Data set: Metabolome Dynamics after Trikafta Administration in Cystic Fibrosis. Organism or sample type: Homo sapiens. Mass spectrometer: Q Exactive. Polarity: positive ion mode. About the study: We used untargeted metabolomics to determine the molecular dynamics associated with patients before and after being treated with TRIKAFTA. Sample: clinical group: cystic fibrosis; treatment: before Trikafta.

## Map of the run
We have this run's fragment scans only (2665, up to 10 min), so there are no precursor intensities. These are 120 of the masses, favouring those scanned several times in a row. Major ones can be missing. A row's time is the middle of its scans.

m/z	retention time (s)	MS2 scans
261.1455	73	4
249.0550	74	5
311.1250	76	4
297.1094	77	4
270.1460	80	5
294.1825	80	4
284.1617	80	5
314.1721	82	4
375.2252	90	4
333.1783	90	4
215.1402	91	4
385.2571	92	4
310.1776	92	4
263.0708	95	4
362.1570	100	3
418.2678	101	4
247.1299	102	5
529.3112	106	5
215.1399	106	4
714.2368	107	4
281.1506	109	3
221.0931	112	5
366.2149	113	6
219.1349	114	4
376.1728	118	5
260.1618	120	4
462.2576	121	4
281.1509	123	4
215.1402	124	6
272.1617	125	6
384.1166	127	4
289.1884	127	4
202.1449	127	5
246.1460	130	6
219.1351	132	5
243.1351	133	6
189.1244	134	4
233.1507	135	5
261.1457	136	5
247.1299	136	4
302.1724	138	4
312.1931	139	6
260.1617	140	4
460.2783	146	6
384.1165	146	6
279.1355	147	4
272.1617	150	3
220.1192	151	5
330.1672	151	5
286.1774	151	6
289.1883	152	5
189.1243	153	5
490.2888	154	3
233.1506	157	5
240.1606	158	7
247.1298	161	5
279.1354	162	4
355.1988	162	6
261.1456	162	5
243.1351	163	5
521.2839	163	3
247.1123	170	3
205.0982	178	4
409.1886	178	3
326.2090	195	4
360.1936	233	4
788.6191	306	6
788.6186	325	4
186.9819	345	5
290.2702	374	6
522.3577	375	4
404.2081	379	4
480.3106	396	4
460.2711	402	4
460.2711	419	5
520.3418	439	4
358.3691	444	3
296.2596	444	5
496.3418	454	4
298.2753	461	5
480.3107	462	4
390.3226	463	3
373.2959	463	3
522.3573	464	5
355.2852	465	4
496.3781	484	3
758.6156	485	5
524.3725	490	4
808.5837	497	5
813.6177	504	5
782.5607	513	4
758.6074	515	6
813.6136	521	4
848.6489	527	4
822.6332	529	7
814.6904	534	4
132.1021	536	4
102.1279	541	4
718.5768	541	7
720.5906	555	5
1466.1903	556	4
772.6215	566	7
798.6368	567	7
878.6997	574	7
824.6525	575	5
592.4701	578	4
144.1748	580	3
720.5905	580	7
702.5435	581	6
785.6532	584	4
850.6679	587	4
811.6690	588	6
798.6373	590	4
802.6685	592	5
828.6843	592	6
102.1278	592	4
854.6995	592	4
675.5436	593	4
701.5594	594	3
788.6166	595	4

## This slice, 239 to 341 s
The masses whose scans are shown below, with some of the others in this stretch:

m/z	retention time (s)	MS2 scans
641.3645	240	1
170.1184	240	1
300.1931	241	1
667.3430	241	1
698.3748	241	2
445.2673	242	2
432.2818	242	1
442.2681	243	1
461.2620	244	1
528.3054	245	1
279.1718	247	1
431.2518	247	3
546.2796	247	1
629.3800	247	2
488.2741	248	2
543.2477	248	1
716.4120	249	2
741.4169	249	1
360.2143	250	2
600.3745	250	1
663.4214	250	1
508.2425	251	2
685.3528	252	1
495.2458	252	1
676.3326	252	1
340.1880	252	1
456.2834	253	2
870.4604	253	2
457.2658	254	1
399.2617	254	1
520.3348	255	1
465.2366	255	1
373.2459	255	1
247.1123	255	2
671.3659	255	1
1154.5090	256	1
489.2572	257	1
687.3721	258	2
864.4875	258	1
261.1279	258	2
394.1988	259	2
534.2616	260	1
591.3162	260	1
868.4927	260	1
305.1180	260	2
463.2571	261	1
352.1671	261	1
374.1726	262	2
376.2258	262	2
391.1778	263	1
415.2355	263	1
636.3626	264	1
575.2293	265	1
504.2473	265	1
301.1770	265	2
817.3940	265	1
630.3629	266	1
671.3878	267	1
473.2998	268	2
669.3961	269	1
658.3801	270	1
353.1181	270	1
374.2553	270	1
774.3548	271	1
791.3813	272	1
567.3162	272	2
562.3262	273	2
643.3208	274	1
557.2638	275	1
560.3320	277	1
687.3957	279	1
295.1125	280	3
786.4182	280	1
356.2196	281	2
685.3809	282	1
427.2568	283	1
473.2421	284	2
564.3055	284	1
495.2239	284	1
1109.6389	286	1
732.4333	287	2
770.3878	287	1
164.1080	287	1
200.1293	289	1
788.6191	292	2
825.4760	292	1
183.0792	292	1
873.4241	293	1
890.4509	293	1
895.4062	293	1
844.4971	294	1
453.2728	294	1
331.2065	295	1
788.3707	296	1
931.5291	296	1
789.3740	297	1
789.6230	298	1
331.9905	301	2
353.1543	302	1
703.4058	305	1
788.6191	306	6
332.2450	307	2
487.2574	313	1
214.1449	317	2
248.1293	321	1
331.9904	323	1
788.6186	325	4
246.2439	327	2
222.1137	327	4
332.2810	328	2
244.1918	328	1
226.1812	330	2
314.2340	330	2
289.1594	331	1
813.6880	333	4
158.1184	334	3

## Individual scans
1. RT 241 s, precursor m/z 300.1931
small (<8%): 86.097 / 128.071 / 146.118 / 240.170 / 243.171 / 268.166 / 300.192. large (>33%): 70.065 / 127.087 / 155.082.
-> Likely formula C14H25N3O4 ([M+H]+, ion C14H26N3O4+). Confidence 1.00. Likely class: Polypeptides.
Annotated peaks: m/z 70.065 C4H8N+; m/z 86.097 C5H12N+; m/z 127.087 C6H11N2O+; m/z 155.082 C7H11N2O2+; m/z 243.171 C12H23N2O3+ (loss of C2H3NO); m/z 300.192 C14H26N3O4+ (precursor)

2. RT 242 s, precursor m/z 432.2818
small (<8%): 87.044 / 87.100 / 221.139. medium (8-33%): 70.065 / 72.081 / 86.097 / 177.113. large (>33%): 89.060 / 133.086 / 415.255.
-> Ion formula C18H42NO10+; adduct and structure open. Confidence 1.00. Likely class: Organooxygen compounds.
Annotated peaks: m/z 87.044 C4H7O2+; m/z 89.060 C4H9O2+; m/z 133.086 C6H13O3+; m/z 177.113 C8H17O4+; m/z 221.139 C10H21O5+; m/z 415.255 C18H39O10+ (loss of NH3)

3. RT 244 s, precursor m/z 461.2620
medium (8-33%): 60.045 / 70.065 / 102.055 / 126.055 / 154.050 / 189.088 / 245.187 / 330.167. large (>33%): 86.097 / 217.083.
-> Likely formula C20H36N4O8 ([M+H]+, ion C20H37N4O8+). Confidence 0.97. Likely class: Polypeptides.
Annotated peaks: m/z 60.045 C2H6NO+; m/z 70.065 C4H8N+; m/z 86.097 C5H12N+; m/z 102.055 C4H8NO2+; m/z 126.055 C6H8NO2+; m/z 154.050 C7H8NO3+; m/z 189.088 C7H13N2O4+; m/z 217.083 C8H13N2O5+; m/z 245.187 C12H25N2O3+; m/z 330.167 C14H24N3O6+

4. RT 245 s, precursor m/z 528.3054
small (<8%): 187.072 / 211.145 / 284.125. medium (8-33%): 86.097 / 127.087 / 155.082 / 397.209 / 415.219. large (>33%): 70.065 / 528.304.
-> Likely formula C24H41N5O8 ([M+H]+, ion C24H42N5O8+). Confidence 0.97.
Annotated peaks: m/z 70.065 C4H8N+; m/z 86.097 C5H12N+; m/z 127.087 C6H11N2O+; m/z 155.082 C7H11N2O2+; m/z 187.072 C7H11N2O4+; m/z 211.145 C11H19N2O2+; m/z 284.125 C12H18N3O5+; m/z 397.209 C18H29N4O6+; m/z 415.219 C18H31N4O7+; m/z 528.304 C24H42N5O8+ (precursor)

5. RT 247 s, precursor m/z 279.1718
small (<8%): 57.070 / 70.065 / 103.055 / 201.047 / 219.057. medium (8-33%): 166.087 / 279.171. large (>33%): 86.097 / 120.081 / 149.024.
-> Tentative: H-Leu-Phe-OH (C15H22N2O3, [M+H]+), CC(C)CC(N)C(=O)NC(Cc1ccccc1)C(=O)O, or a close isomer. Belongs to Organic acids and derivatives / Carboxylic acids and derivatives.
Annotated peaks: m/z 70.065 C4H8N+; m/z 86.097 C5H12N+; m/z 120.081 C8H10N+; m/z 149.024 C8H5O3+; m/z 166.087 C9H12NO2+; m/z 279.171 C15H23N2O3+ (precursor)

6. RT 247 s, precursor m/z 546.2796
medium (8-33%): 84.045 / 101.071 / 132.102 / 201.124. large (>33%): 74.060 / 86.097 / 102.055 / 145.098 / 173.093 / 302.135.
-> Likely formula C23H39N5O10 ([M+H]+, ion C23H40N5O10+). Confidence 0.97. Likely class: Carboxylic acids and derivatives.
Annotated peaks: m/z 74.060 C3H8NO+; m/z 84.045 C4H6NO+; m/z 86.097 C5H12N+; m/z 101.071 C4H9N2O+; m/z 102.055 C4H8NO2+; m/z 132.102 C6H14NO2+; m/z 145.098 C6H13N2O2+; m/z 173.093 C7H13N2O3+; m/z 201.124 C9H17N2O3+; m/z 302.135 C12H20N3O6+

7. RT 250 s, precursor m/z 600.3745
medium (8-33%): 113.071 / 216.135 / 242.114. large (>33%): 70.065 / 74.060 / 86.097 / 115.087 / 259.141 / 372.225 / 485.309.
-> Likely formula C27H49N7O8 ([M+H]+, ion C27H50N7O8+). Confidence 0.99. Likely class: Carboxylic acids and derivatives.
Annotated peaks: m/z 70.065 C4H8N+; m/z 74.060 C3H8NO+; m/z 86.097 C5H12N+; m/z 113.071 C5H9N2O+; m/z 115.087 C5H11N2O+; m/z 216.135 C9H18N3O3+; m/z 242.114 C10H16N3O4+; m/z 259.141 C10H19N4O4+; m/z 372.225 C16H30N5O5+; m/z 485.309 C22H41N6O6+

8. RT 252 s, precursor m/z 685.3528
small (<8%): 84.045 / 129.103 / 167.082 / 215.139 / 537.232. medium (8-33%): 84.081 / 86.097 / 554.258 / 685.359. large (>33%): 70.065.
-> Ion formula probably C29H49N8O11+. This ion alone may not settle the call. Confidence 0.53.
Annotated peaks: m/z 70.065 C4H8N+; m/z 84.045 C4H6NO+; m/z 84.081 C5H10N+; m/z 86.097 C5H12N+; m/z 129.103 C6H13N2O+; m/z 167.082 C8H11N2O2+; m/z 215.139 C10H19N2O3+; m/z 537.232 C23H33N6O9+; m/z 554.258 C23H36N7O9+; m/z 685.359 C29H49N8O11+ (precursor)

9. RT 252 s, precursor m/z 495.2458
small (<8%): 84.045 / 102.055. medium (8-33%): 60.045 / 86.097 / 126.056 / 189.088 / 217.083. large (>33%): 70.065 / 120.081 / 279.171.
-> Likely formula C23H34N4O8 ([M+H]+, ion C23H35N4O8+). Confidence 0.99. Likely class: Polypeptides.
Annotated peaks: m/z 60.045 C2H6NO+; m/z 70.065 C4H8N+; m/z 84.045 C4H6NO+; m/z 86.097 C5H12N+; m/z 102.055 C4H8NO2+; m/z 120.081 C8H10N+; m/z 126.056 C6H8NO2+; m/z 189.088 C7H13N2O4+; m/z 217.083 C8H13N2O5+; m/z 279.171 C15H23N2O3+

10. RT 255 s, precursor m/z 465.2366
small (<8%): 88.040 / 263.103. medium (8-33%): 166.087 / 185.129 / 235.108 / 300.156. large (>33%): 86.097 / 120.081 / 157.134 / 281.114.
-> Likely formula C22H32N4O7 ([M+H]+, ion C22H33N4O7+). Confidence 0.99.
Chance of each structure for C22H32N4O7 [M+H]+: CC(C)CC(NC(=O)C(C)N)C(=O)NC(CC(=O)O)C(=O)NC(Cc1ccccc1)C(=O)O (in silico), p=0.14; CCC(C)C(NC(=O)C(C)N)C(=O)NC(CC(=O)O)C(=O)NC(Cc1ccccc1)C(=O)O (in silico), p=0.03; not listed, p=0.83
Annotated peaks: m/z 86.097 C5H12N+; m/z 88.040 C3H6NO2+; m/z 120.081 C8H10N+; m/z 157.134 C8H17N2O+; m/z 166.087 C9H12NO2+; m/z 185.129 C9H17N2O2+; m/z 235.108 C12H15N2O3+; m/z 263.103 C13H15N2O4+; m/z 281.114 C13H17N2O5+; m/z 300.156 C13H22N3O5+

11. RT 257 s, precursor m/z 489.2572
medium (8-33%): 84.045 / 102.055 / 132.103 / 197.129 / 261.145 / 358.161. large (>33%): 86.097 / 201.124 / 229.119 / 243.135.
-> Likely formula C21H36N4O9 ([M+H]+, ion C21H37N4O9+). Confidence 0.98. Likely class: Polypeptides.
Annotated peaks: m/z 84.045 C4H6NO+; m/z 86.097 C5H12N+; m/z 102.055 C4H8NO2+; m/z 132.103 C6H14NO2+; m/z 197.129 C10H17N2O2+; m/z 201.124 C9H17N2O3+; m/z 229.119 C10H17N2O4+; m/z 243.135 C11H19N2O4+; m/z 261.145 C11H21N2O5+; m/z 358.161 C15H24N3O7+

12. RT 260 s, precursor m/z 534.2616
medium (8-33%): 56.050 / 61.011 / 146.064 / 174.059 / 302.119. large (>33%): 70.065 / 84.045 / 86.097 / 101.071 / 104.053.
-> Likely formula C22H39N5O8S ([M+H]+, ion C22H40N5O8S+). Confidence 1.00. Likely class: Carboxylic acids and derivatives.
Annotated peaks: m/z 56.050 C3H6N+; m/z 61.011 C2H5S+; m/z 70.065 C4H8N+; m/z 84.045 C4H6NO+; m/z 86.097 C5H12N+; m/z 101.071 C4H9N2O+; m/z 104.053 C4H10NS+; m/z 146.064 C6H12NOS+; m/z 174.059 C7H12NO2S+; m/z 302.119 C12H20N3O4S+

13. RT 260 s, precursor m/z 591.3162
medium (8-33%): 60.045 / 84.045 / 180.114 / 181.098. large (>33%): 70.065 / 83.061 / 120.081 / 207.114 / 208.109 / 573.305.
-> Likely formula C28H42N6O8 ([M+H]+, ion C28H43N6O8+). Confidence 1.00. Likely class: Polypeptides.
Chance of each structure for C28H42N6O8 [M+H]+: CC(C)CC(NC(=O)C(Cc1ccccc1)NC(=O)C(CO)NC(=O)C1CCCN1C(=O)C(N)CCC(N)=O)C(=O)O (in silico), p=0.15; CCC(C)C(NC(=O)C(Cc1ccccc1)NC(=O)C(CO)NC(=O)C1CCCN1C(=O)C(N)CCC(N)=O)C(=O)O (in silico), p=0.03; not listed, p=0.82
Annotated peaks: m/z 60.045 C2H6NO+; m/z 70.065 C4H8N+; m/z 83.061 C4H7N2+; m/z 84.045 C4H6NO+; m/z 120.081 C8H10N+; m/z 180.114 C9H14N3O+; m/z 181.098 C9H13N2O2+; m/z 207.114 C11H15N2O2+; m/z 208.109 C10H14N3O2+; m/z 573.305 C28H41N6O7+ (loss of H2O)

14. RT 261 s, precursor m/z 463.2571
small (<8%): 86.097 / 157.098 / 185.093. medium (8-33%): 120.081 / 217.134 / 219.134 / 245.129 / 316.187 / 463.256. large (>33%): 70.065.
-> Likely formula C23H34N4O6 ([M+H]+, ion C23H35N4O6+). Confidence 1.00. Likely class: Polypeptides.
Chance of each structure for C23H34N4O6 [M+H]+: CC(C)CC(NC(=O)C(CO)NC(=O)C1CCCN1C(=O)C(N)Cc1ccccc1)C(=O)O (in silico), p=0.19; CCC(C)C(NC(=O)C(CO)NC(=O)C1CCCN1C(=O)C(N)Cc1ccccc1)C(=O)O (in silico), p=0.04; not listed, p=0.77
Annotated peaks: m/z 70.065 C4H8N+; m/z 86.097 C5H12N+; m/z 120.081 C8H10N+; m/z 157.098 C7H13N2O2+; m/z 185.093 C8H13N2O3+; m/z 217.134 C13H17N2O+; m/z 219.134 C9H19N2O4+; m/z 245.129 C14H17N2O2+; m/z 316.187 C14H26N3O5+; m/z 463.256 C23H35N4O6+ (precursor)

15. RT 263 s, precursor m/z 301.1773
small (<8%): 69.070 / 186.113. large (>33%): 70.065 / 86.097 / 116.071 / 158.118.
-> Likely formula C14H24N2O5 ([M+H]+, ion C14H25N2O5+). Confidence 1.00. Likely class: Carboxylic acids and derivatives.
Chance of each structure for C14H24N2O5 [M+H]+: CCC(C)C(NC(=O)C(C)O)C(=O)N1CCCC1C(=O)O (in silico), p=0.14; not listed, p=0.86
Annotated peaks: m/z 69.070 C5H9+; m/z 70.065 C4H8N+; m/z 86.097 C5H12N+; m/z 116.071 C5H10NO2+; m/z 158.118 C8H16NO2+; m/z 186.113 C9H16NO3+

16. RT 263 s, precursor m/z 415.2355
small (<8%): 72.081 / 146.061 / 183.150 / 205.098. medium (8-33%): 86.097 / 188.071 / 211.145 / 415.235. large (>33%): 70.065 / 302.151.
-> Likely formula C22H30N4O4 ([M+H]+, ion C22H31N4O4+). Confidence 1.00.
Chance of each structure for C22H30N4O4 [M+H]+: CC(C)CC(N)C(=O)N1CCCC1C(=O)NC(Cc1c[nH]c2ccccc12)C(=O)O, p=0.17; CCC(C)C(N)C(=O)N1CCCC1C(=O)NC(Cc1c[nH]c2ccccc12)C(=O)O, p=0.06; not listed, p=0.77
Annotated peaks: m/z 70.065 C4H8N+; m/z 72.081 C4H10N+; m/z 86.097 C5H12N+; m/z 183.150 C10H19N2O+; m/z 188.071 C11H10NO2+; m/z 205.098 C11H13N2O2+; m/z 211.145 C11H19N2O2+; m/z 302.151 C16H20N3O3+; m/z 415.235 C22H31N4O4+ (precursor)

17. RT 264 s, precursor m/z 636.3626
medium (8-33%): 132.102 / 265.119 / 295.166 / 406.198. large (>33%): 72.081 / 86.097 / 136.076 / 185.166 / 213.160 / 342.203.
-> Likely formula C31H49N5O9 ([M+H]+, ion C31H50N5O9+). Confidence 0.80.
Annotated peaks: m/z 72.081 C4H10N+; m/z 86.097 C5H12N+; m/z 132.102 C6H14NO2+; m/z 136.076 C8H10NO+; m/z 185.166 C10H21N2O+; m/z 213.160 C11H21N2O2+; m/z 265.119 C13H17N2O4+; m/z 295.166 C15H23N2O4+; m/z 342.203 C16H28N3O5+; m/z 406.198 C20H28N3O6+

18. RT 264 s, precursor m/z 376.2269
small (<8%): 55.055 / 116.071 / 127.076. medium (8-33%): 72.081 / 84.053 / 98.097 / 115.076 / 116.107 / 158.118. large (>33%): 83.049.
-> Tentative formulas, best first: C18H35NO5P+ 0.41; C25H30NO2+ 0.16. Fragments with one fitting formula: 158.118 C8H16NO2+, 116.107 C6H14NO+, 116.071 C5H10NO2+, 115.076 C6H11O2+, 98.097 C6H12N+, 83.049 C5H7O+, 72.081 C4H10N+, 55.055 C4H7+.

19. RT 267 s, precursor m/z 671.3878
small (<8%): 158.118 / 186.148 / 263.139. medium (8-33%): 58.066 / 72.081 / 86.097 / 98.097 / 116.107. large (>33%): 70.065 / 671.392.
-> Ion formula probably C33H51N8O7+. This ion alone may not settle the call. Confidence 0.80.
Annotated peaks: m/z 58.066 C3H8N+; m/z 70.065 C4H8N+; m/z 72.081 C4H10N+; m/z 86.097 C5H12N+; m/z 98.097 C6H12N+; m/z 116.107 C6H14NO+; m/z 158.118 C8H16NO2+; m/z 263.139 C14H19N2O3+; m/z 671.392 C33H51N8O7+ (precursor)

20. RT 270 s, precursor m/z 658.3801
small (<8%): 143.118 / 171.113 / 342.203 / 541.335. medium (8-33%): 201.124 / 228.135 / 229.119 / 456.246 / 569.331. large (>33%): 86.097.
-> Likely formula C29H51N7O10 ([M+H]+, ion C29H52N7O10+). Confidence 0.99. Likely class: Carboxylic acids and derivatives.
Annotated peaks: m/z 86.097 C5H12N+; m/z 143.118 C7H15N2O+; m/z 171.113 C8H15N2O2+; m/z 201.124 C9H17N2O3+; m/z 228.135 C10H18N3O3+; m/z 229.119 C10H17N2O4+; m/z 342.203 C16H28N3O5+; m/z 456.246 C20H34N5O7+; m/z 541.335 C25H45N6O7+; m/z 569.331 C26H45N6O8+ (loss of C3H7NO2)

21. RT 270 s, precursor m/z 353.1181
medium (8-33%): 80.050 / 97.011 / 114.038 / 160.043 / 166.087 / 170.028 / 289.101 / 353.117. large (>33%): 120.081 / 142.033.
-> Ion formula C16H21N2O5S+; adduct and structure open. Confidence 0.95. Likely class: Carboxylic acids and derivatives.
Chance of each structure for C16H22N2O6S [M+H-H2O]+: O=C(O)CCC(O)NC(CS)C(=O)NC(Cc1ccccc1)C(=O)O (in silico), p=0.13; not listed, p=0.87
Annotated peaks: m/z 80.050 C5H6N+; m/z 97.011 C5H5S+; m/z 114.038 C5H8NS+; m/z 120.081 C8H10N+; m/z 142.033 C6H8NOS+; m/z 160.043 C6H10NO2S+; m/z 166.087 C9H12NO2+; m/z 170.028 C7H8NO2S+; m/z 289.101 C15H17N2O2S+ (loss of CH2O2 + H2O); m/z 353.117 C16H21N2O5S+ (precursor)

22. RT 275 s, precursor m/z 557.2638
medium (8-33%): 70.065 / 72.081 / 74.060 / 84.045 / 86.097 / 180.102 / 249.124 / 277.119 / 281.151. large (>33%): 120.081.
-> Likely formula C28H36N4O8 ([M+H]+, ion C28H37N4O8+). Confidence 0.99. Likely class: Polypeptides.
Chance of each structure for C28H36N4O8 [M+H]+: COC(=O)C(Cc1ccccc1)NC(=O)C(NC(=O)C(CCC(=O)O)NC(=O)C(N)Cc1ccccc1)C(C)O (in silico), p=0.14; not listed, p=0.86
Annotated peaks: m/z 70.065 C4H8N+; m/z 72.081 C4H10N+; m/z 74.060 C3H8NO+; m/z 84.045 C4H6NO+; m/z 86.097 C5H12N+; m/z 120.081 C8H10N+; m/z 180.102 C10H14NO2+; m/z 249.124 C13H17N2O3+; m/z 277.119 C14H17N2O4+; m/z 281.151 C14H21N2O4+

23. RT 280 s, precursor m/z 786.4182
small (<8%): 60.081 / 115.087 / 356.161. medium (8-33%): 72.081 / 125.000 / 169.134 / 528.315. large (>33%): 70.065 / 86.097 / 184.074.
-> Fragments with one fitting formula: 169.134 C9H17N2O+, 115.087 C5H11N2O+, 86.097 C5H12N+, 72.081 C4H10N+, 70.065 C4H8N+, 60.081 C3H10N+. Often a marker: 70.065 (proline immonium); isomers are possible.

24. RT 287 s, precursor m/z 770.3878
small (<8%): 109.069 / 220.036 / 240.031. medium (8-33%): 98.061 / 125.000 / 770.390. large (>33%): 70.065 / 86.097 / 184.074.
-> Fragments with one fitting formula: 98.061 C5H8NO+, 86.097 C5H12N+, 70.065 C4H8N+. Often a marker: 70.065 (proline immonium); isomers are possible.

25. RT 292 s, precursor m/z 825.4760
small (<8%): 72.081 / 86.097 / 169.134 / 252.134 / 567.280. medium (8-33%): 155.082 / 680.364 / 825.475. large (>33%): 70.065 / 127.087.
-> Ion formula probably C38H65N8O12+. Confidence 0.76. Likely class: Polypeptides.
Annotated peaks: m/z 70.065 C4H8N+; m/z 72.081 C4H10N+; m/z 86.097 C5H12N+; m/z 127.087 C6H11N2O+; m/z 155.082 C7H11N2O2+; m/z 169.134 C9H17N2O+; m/z 825.475 C38H65N8O12+ (precursor)

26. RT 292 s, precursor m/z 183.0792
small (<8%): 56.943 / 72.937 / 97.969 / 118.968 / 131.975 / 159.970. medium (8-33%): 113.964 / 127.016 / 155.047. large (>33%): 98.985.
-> [M+H]+ of C6H15O4P: Triethyl phosphate, CCOP(=O)(OCC)OCC. Confidence 0.96. Likely class: Organic phosphoric acids and derivatives.
Chance of each structure for C6H15O4P [M+H]+: Triethyl phosphate, CCOP(=O)(OCC)OCC, p=0.96; not listed, p=0.04
Annotated peaks: m/z 98.985 H4O4P+ (loss of C6H12); m/z 127.016 C2H8O4P+ (loss of C4H8); m/z 155.047 C4H12O4P+ (loss of C2H4)

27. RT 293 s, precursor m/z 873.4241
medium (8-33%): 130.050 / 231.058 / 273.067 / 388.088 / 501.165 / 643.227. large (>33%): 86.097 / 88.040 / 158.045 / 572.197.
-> Fragments with one fitting formula: 130.050 C5H8NO3+, 88.040 C3H6NO2+, 86.097 C5H12N+. Often a marker: 86.097 (leucine or isoleucine immonium); isomers are possible.

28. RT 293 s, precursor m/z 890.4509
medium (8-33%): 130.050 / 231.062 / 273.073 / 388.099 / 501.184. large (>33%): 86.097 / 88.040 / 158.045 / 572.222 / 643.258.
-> Ion formula probably C37H64N9O16+. Confidence 0.69.
Annotated peaks: m/z 86.097 C5H12N+; m/z 88.040 C3H6NO2+; m/z 130.050 C5H8NO3+; m/z 158.045 C6H8NO4+; m/z 231.062 C8H11N2O6+

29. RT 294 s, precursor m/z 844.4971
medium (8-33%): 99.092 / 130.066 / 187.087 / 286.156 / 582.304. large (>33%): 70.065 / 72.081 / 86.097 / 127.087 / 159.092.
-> Fragments with one fitting formula: 159.092 C10H11N2+, 130.066 C9H8N+, 127.087 C6H11N2O+, 99.092 C5H11N2+, 86.097 C5H12N+, 72.081 C4H10N+, 70.065 C4H8N+. Often a marker: 159.092 (tryptophan immonium), 130.066 (indole methylene), 86.097 (leucine or isoleucine immonium); isomers are possible.

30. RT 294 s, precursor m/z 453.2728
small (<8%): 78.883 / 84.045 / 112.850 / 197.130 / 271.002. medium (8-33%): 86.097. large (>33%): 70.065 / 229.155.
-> Ion formula C22H37N4O6+; adduct and structure open. Confidence 1.00.
Annotated peaks: m/z 70.065 C4H8N+; m/z 84.045 C4H6NO+; m/z 86.097 C5H12N+; m/z 229.155 C11H21N2O3+

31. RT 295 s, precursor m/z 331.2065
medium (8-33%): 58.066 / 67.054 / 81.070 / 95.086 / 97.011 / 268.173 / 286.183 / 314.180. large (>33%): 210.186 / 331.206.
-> Likely formula C16H30N2O3S ([M+H]+, ion C16H31N2O3S+). Confidence 0.82.
Annotated peaks: m/z 58.066 C3H8N+; m/z 67.054 C5H7+; m/z 81.070 C6H9+; m/z 95.086 C7H11+; m/z 97.011 C5H5S+; m/z 210.186 C13H24NO+; m/z 268.173 C15H26NOS+ (loss of CH5NO2); m/z 286.183 C15H28NO2S+ (loss of CH3NO); m/z 314.180 C16H28NO3S+ (loss of NH3); m/z 331.206 C16H31N2O3S+ (precursor)

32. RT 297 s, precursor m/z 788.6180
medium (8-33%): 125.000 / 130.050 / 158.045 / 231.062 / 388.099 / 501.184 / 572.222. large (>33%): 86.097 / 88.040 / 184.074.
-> PC 36:1, C44H86NO8P, [M+H]+; phosphatidylcholine by its class-specific fragments. Only the total of carbons and double bonds is known.
Annotated peaks: m/z 86.097 C5H12N+; m/z 88.040 C3H6NO2+; m/z 125.000 C2H6O4P+; m/z 130.050 C5H8NO3+; m/z 158.045 C6H8NO4+; m/z 184.074 C5H15NO4P+

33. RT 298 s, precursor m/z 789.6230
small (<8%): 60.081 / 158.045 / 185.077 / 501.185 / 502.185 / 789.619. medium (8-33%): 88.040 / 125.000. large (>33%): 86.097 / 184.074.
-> Likely the lipid PC 36:1 (C44H86NO8P, [M+H]+). What was isolated is the M+1 isotope of that ion. Confidence 0.77.

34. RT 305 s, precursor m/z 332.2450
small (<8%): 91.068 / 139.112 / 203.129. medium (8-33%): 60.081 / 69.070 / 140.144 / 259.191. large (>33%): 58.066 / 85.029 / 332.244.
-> Fragments are those of a acylcarnitine. Mass fits CAR 10:0;O, C17H33NO5, as [M+H]+. The places of the oxygens and of any double bond are not determined.
Annotated peaks: m/z 58.066 C3H8N+; m/z 60.081 C3H10N+; m/z 69.070 C5H9+; m/z 85.029 C4H5O2+; m/z 139.112 C9H15O+; m/z 140.144 C9H18N+; m/z 203.129 C10H19O4+; m/z 259.191 C14H27O4+ (loss of C3H7NO); m/z 332.244 C17H34NO5+ (precursor)

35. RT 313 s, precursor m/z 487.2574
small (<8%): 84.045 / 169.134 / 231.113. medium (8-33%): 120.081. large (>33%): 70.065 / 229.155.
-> Ion formula C25H35N4O6+; adduct and structure open. Confidence 0.99.
Annotated peaks: m/z 70.065 C4H8N+; m/z 84.045 C4H6NO+; m/z 120.081 C8H10N+; m/z 229.155 C11H21N2O3+

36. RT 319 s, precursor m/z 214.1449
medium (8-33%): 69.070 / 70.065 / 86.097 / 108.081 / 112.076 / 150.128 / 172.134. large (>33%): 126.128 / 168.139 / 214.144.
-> Likely formula C11H19NO3 ([M+H]+, ion C11H20NO3+). Confidence 0.96. Likely class: Carboxylic acids and derivatives.
Chance of each structure for C11H19NO3 [M+H]+: 4-methyl-2-[[(Z)-4-oxopent-2-en-2-yl]amino]pentanoic acid, CC(=O)C=C(C)NC(CC(C)C)C(=O)O, p=0.30; CCC(C)C(NC(C)=CC(C)=O)C(=O)O (in silico), p=0.03; not listed, p=0.67
Annotated peaks: m/z 69.070 C5H9+; m/z 70.065 C4H8N+; m/z 86.097 C5H12N+; m/z 108.081 C7H10N+; m/z 112.076 C6H10NO+; m/z 126.128 C8H16N+ (loss of C3H4O3); m/z 150.128 C10H16N+ (loss of CH2O2 + H2O); m/z 168.139 C10H18NO+ (loss of CH2O2); m/z 172.134 C9H18NO2+ (loss of C2H2O); m/z 214.144 C11H20NO3+ (precursor)

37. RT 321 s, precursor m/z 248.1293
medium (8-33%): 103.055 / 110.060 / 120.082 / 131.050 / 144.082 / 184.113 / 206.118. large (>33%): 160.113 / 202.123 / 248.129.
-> Likely formula C14H17NO3 ([M+H]+, ion C14H18NO3+). Confidence 0.98. Likely class: Carboxylic acids and derivatives.
Chance of each structure for C14H17NO3 [M+H]+: 2-(4-oxopent-2-en-2-ylamino)-3-phenylpropanoic acid, CC(=O)C=C(C)NC(Cc1ccccc1)C(=O)O, p=0.44; not listed, p=0.56
Annotated peaks: m/z 103.055 C8H7+; m/z 110.060 C6H8NO+; m/z 120.082 C8H10N+; m/z 131.050 C9H7O+; m/z 144.082 C10H10N+; m/z 160.113 C11H14N+ (loss of C3H4O3); m/z 184.113 C13H14N+ (loss of CH2O2 + H2O); m/z 202.123 C13H16NO+ (loss of CH2O2); m/z 206.118 C12H16NO2+ (loss of C2H2O); m/z 248.129 C14H18NO3+ (precursor)

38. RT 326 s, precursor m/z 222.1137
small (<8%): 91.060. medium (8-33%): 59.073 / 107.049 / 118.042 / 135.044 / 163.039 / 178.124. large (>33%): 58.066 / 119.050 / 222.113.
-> Ion formula C12H16NO3+; adduct and structure open. Confidence 1.00.
Annotated peaks: m/z 58.066 C3H8N+; m/z 107.049 C7H7O+; m/z 118.042 C8H6O+•; m/z 119.050 C8H7O+; m/z 135.044 C8H7O2+ (loss of C4H9NO); m/z 163.039 C9H7O3+ (loss of C3H9N); m/z 178.124 C11H16NO+ (loss of CO2); m/z 222.113 C12H16NO3+ (precursor)

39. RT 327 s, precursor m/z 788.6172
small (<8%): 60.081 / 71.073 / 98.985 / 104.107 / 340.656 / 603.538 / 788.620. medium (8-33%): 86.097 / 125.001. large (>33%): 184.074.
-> PC 36:1, C44H86NO8P, [M+H]+; phosphatidylcholine by its class-specific fragments. Sum composition; the individual chains are not resolved.
Annotated peaks: m/z 60.081 C3H10N+; m/z 86.097 C5H12N+; m/z 125.001 C2H6O4P+; m/z 184.074 C5H15NO4P+; m/z 603.538 C39H71O4+; m/z 788.620 C44H87NO8P+ (precursor)

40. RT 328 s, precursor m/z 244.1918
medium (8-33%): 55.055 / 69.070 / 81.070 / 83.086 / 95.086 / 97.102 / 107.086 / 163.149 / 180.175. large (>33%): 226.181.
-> Likely formula C13H25NO3 ([M+H]+, ion C13H26NO3+). Confidence 0.98. Likely class: Fatty Acyls.
Chance of each structure for C13H25NO3 [M+H]+: 13-amino-13-oxotridecanoic acid, NC(=O)CCCCCCCCCCCC(=O)O (in silico), p=0.21; not listed, p=0.79
Annotated peaks: m/z 55.055 C4H7+; m/z 69.070 C5H9+; m/z 81.070 C6H9+; m/z 83.086 C6H11+; m/z 95.086 C7H11+; m/z 97.102 C7H13+; m/z 107.086 C8H11+; m/z 163.149 C12H19+; m/z 180.175 C12H22N+ (loss of CH2O2 + H2O); m/z 226.181 C13H24NO2+ (loss of H2O)

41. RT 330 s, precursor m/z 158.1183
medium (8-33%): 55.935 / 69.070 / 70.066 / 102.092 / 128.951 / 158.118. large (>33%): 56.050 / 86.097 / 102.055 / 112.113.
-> Likely formula C8H15NO2 ([M+H]+, ion C8H16NO2+). Confidence 0.84.
Chance of each structure for C8H15NO2 [M+H]+: 2-(ethenylamino)-4-methylpentanoic acid, C=CNC(CC(C)C)C(=O)O, p=0.12; 2-methyl-4-(2-methylpropyl)-1,3-oxazolidin-5-one, CC(C)CC1NC(C)OC1=O, p=0.04; not listed, p=0.84
Annotated peaks: m/z 56.050 C3H6N+; m/z 69.070 C5H9+ (loss of C3H7NO2); m/z 70.066 C4H8N+ (loss of C4H8O2); m/z 86.097 C5H12N+ (loss of C3H4O2); m/z 102.055 C4H8NO2+ (loss of C4H8); m/z 102.092 C5H12NO+ (loss of C3H4O); m/z 112.113 C7H14N+ (loss of CH2O2); m/z 158.118 C8H16NO2+ (precursor)

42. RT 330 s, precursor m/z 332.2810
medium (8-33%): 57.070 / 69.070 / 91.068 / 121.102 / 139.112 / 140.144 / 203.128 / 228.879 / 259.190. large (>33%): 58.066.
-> Ion formula C18H38NO4+; adduct and structure open. Confidence 1.00.
Annotated peaks: m/z 57.070 C4H9+; m/z 69.070 C5H9+; m/z 121.102 C9H13+; m/z 139.112 C9H15O+; m/z 203.128 C10H19O4+

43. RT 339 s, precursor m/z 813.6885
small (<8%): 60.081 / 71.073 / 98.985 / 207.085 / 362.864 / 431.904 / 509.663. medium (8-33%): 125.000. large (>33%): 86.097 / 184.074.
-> [M+H]+ of SM 42:2;O2, C47H93N2O6P (rule-based lipid annotation).
Annotated peaks: m/z 60.081 C3H10N+; m/z 86.097 C5H12N+; m/z 125.000 C2H6O4P+; m/z 184.074 C5H15NO4P+

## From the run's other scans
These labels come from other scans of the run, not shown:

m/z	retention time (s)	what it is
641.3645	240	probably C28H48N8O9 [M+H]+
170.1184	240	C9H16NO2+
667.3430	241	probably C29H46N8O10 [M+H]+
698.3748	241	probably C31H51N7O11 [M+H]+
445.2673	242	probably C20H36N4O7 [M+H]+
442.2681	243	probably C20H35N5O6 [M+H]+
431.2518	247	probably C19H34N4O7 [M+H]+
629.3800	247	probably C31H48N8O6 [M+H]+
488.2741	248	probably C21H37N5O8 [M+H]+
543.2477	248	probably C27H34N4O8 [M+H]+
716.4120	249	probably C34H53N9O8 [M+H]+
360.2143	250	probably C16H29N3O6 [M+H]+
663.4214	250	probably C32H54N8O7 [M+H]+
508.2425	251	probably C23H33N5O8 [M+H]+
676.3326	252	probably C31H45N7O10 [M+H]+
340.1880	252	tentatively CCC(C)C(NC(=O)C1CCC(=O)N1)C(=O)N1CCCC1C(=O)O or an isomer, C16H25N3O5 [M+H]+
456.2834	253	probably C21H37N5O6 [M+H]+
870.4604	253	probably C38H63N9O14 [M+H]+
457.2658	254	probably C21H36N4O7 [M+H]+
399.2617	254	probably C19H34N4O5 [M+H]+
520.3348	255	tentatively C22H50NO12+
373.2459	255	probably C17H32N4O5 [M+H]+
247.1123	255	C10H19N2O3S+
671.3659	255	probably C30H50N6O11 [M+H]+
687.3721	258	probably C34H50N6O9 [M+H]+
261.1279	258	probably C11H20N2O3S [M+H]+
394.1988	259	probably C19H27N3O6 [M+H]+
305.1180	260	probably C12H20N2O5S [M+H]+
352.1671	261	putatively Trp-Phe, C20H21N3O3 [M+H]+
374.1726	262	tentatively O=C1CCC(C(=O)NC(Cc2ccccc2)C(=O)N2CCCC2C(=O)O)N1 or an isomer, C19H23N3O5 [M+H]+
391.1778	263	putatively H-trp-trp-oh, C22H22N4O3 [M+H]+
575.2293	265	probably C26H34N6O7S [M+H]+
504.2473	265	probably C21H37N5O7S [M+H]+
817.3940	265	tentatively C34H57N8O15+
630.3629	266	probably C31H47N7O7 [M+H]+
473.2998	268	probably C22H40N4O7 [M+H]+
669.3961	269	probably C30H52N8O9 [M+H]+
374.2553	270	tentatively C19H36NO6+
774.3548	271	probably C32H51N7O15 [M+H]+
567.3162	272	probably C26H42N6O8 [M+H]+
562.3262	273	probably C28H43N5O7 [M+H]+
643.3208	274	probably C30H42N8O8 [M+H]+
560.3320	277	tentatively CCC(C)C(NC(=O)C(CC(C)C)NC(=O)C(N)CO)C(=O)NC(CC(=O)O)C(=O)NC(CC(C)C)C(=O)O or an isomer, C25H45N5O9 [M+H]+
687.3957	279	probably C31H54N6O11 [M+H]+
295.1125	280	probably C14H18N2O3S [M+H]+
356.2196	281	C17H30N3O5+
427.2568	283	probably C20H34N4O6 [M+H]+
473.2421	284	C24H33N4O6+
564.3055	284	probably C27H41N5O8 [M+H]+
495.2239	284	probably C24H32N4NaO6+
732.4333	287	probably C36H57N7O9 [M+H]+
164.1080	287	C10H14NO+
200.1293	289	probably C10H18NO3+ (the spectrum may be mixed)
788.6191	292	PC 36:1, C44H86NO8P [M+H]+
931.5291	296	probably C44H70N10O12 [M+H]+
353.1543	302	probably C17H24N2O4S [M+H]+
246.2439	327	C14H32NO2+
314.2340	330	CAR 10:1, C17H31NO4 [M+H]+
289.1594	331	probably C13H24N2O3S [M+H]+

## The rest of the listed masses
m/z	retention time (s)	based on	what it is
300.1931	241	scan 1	probably C14H25N3O4 [M+H]+
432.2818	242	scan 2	C18H42NO10+
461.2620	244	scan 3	probably C20H36N4O8 [M+H]+
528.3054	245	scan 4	probably C24H41N5O8 [M+H]+
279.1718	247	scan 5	tentatively H-Leu-Phe-OH or an isomer, C15H22N2O3 [M+H]+
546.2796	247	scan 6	probably C23H39N5O10 [M+H]+
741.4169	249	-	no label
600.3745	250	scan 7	probably C27H49N7O8 [M+H]+
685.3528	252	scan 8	tentatively C29H49N8O11+
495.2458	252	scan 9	probably C23H34N4O8 [M+H]+
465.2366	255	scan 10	probably C22H32N4O7 [M+H]+
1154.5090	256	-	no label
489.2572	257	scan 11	probably C21H36N4O9 [M+H]+
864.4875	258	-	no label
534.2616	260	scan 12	probably C22H39N5O8S [M+H]+
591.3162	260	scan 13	probably C28H42N6O8 [M+H]+
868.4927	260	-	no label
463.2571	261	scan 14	probably C23H34N4O6 [M+H]+
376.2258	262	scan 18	no label
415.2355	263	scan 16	probably C22H30N4O4 [M+H]+
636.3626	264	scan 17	probably C31H49N5O9 [M+H]+
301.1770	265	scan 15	probably C14H24N2O5 [M+H]+
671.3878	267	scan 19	tentatively C33H51N8O7+
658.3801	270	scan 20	probably C29H51N7O10 [M+H]+
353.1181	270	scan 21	C16H21N2O5S+
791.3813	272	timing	probably [M+NH4]+ of the molecule that gives 774.3548 (C32H51N7O15)
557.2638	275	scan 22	probably C28H36N4O8 [M+H]+
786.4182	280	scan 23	no label
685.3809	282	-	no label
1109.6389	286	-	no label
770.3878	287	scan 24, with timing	probably [M+K]+ of the molecule that gives 732.4333 (C36H57N7O9)
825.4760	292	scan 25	tentatively C38H65N8O12+
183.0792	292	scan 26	Triethyl phosphate, C6H15O4P [M+H]+, usually a lab contaminant
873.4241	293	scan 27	no label
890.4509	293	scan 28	tentatively C37H64N9O16+
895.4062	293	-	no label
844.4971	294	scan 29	no label
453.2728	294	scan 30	C22H37N4O6+
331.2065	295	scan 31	probably C16H30N2O3S [M+H]+
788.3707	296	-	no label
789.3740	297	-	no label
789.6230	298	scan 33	perhaps an isotope peak of C44H87NO8P+
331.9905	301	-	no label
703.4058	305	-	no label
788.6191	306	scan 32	PC 36:1, C44H86NO8P [M+H]+
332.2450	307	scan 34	CAR 10:0;O, C17H33NO5 [M+H]+
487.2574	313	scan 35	C25H35N4O6+
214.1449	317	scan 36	probably C11H19NO3 [M+H]+
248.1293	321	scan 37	probably C14H17NO3 [M+H]+
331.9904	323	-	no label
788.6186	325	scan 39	PC 36:1, C44H86NO8P [M+H]+
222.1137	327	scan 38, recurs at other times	C12H16NO3+ (perhaps background, or a peak's tail)
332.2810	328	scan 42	C18H38NO4+
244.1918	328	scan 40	probably C13H25NO3 [M+H]+
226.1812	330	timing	probably [M+H-H2O]+ of the molecule that gives 244.1918 (C13H25NO3)
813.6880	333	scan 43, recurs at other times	SM 42:2;O2, C47H93N2O6P [M+H]+ (perhaps background, or a peak's tail)
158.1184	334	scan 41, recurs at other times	probably C8H15NO2 [M+H]+ (perhaps background, or a peak's tail)

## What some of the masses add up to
- At 271 s, 2 masses probably come from one molecule, C32H51N7O15: 774.3548 [M+H]+ and 791.3813 [M+NH4]+.
- At 287 s, 2 masses probably come from one molecule, C36H57N7O9: 732.4333 [M+H]+ and 770.3878 [M+K]+.
- At 328 s, 2 masses probably come from one molecule, C13H25NO3: 244.1918 [M+H]+ and 226.1812 [M+H-H2O]+.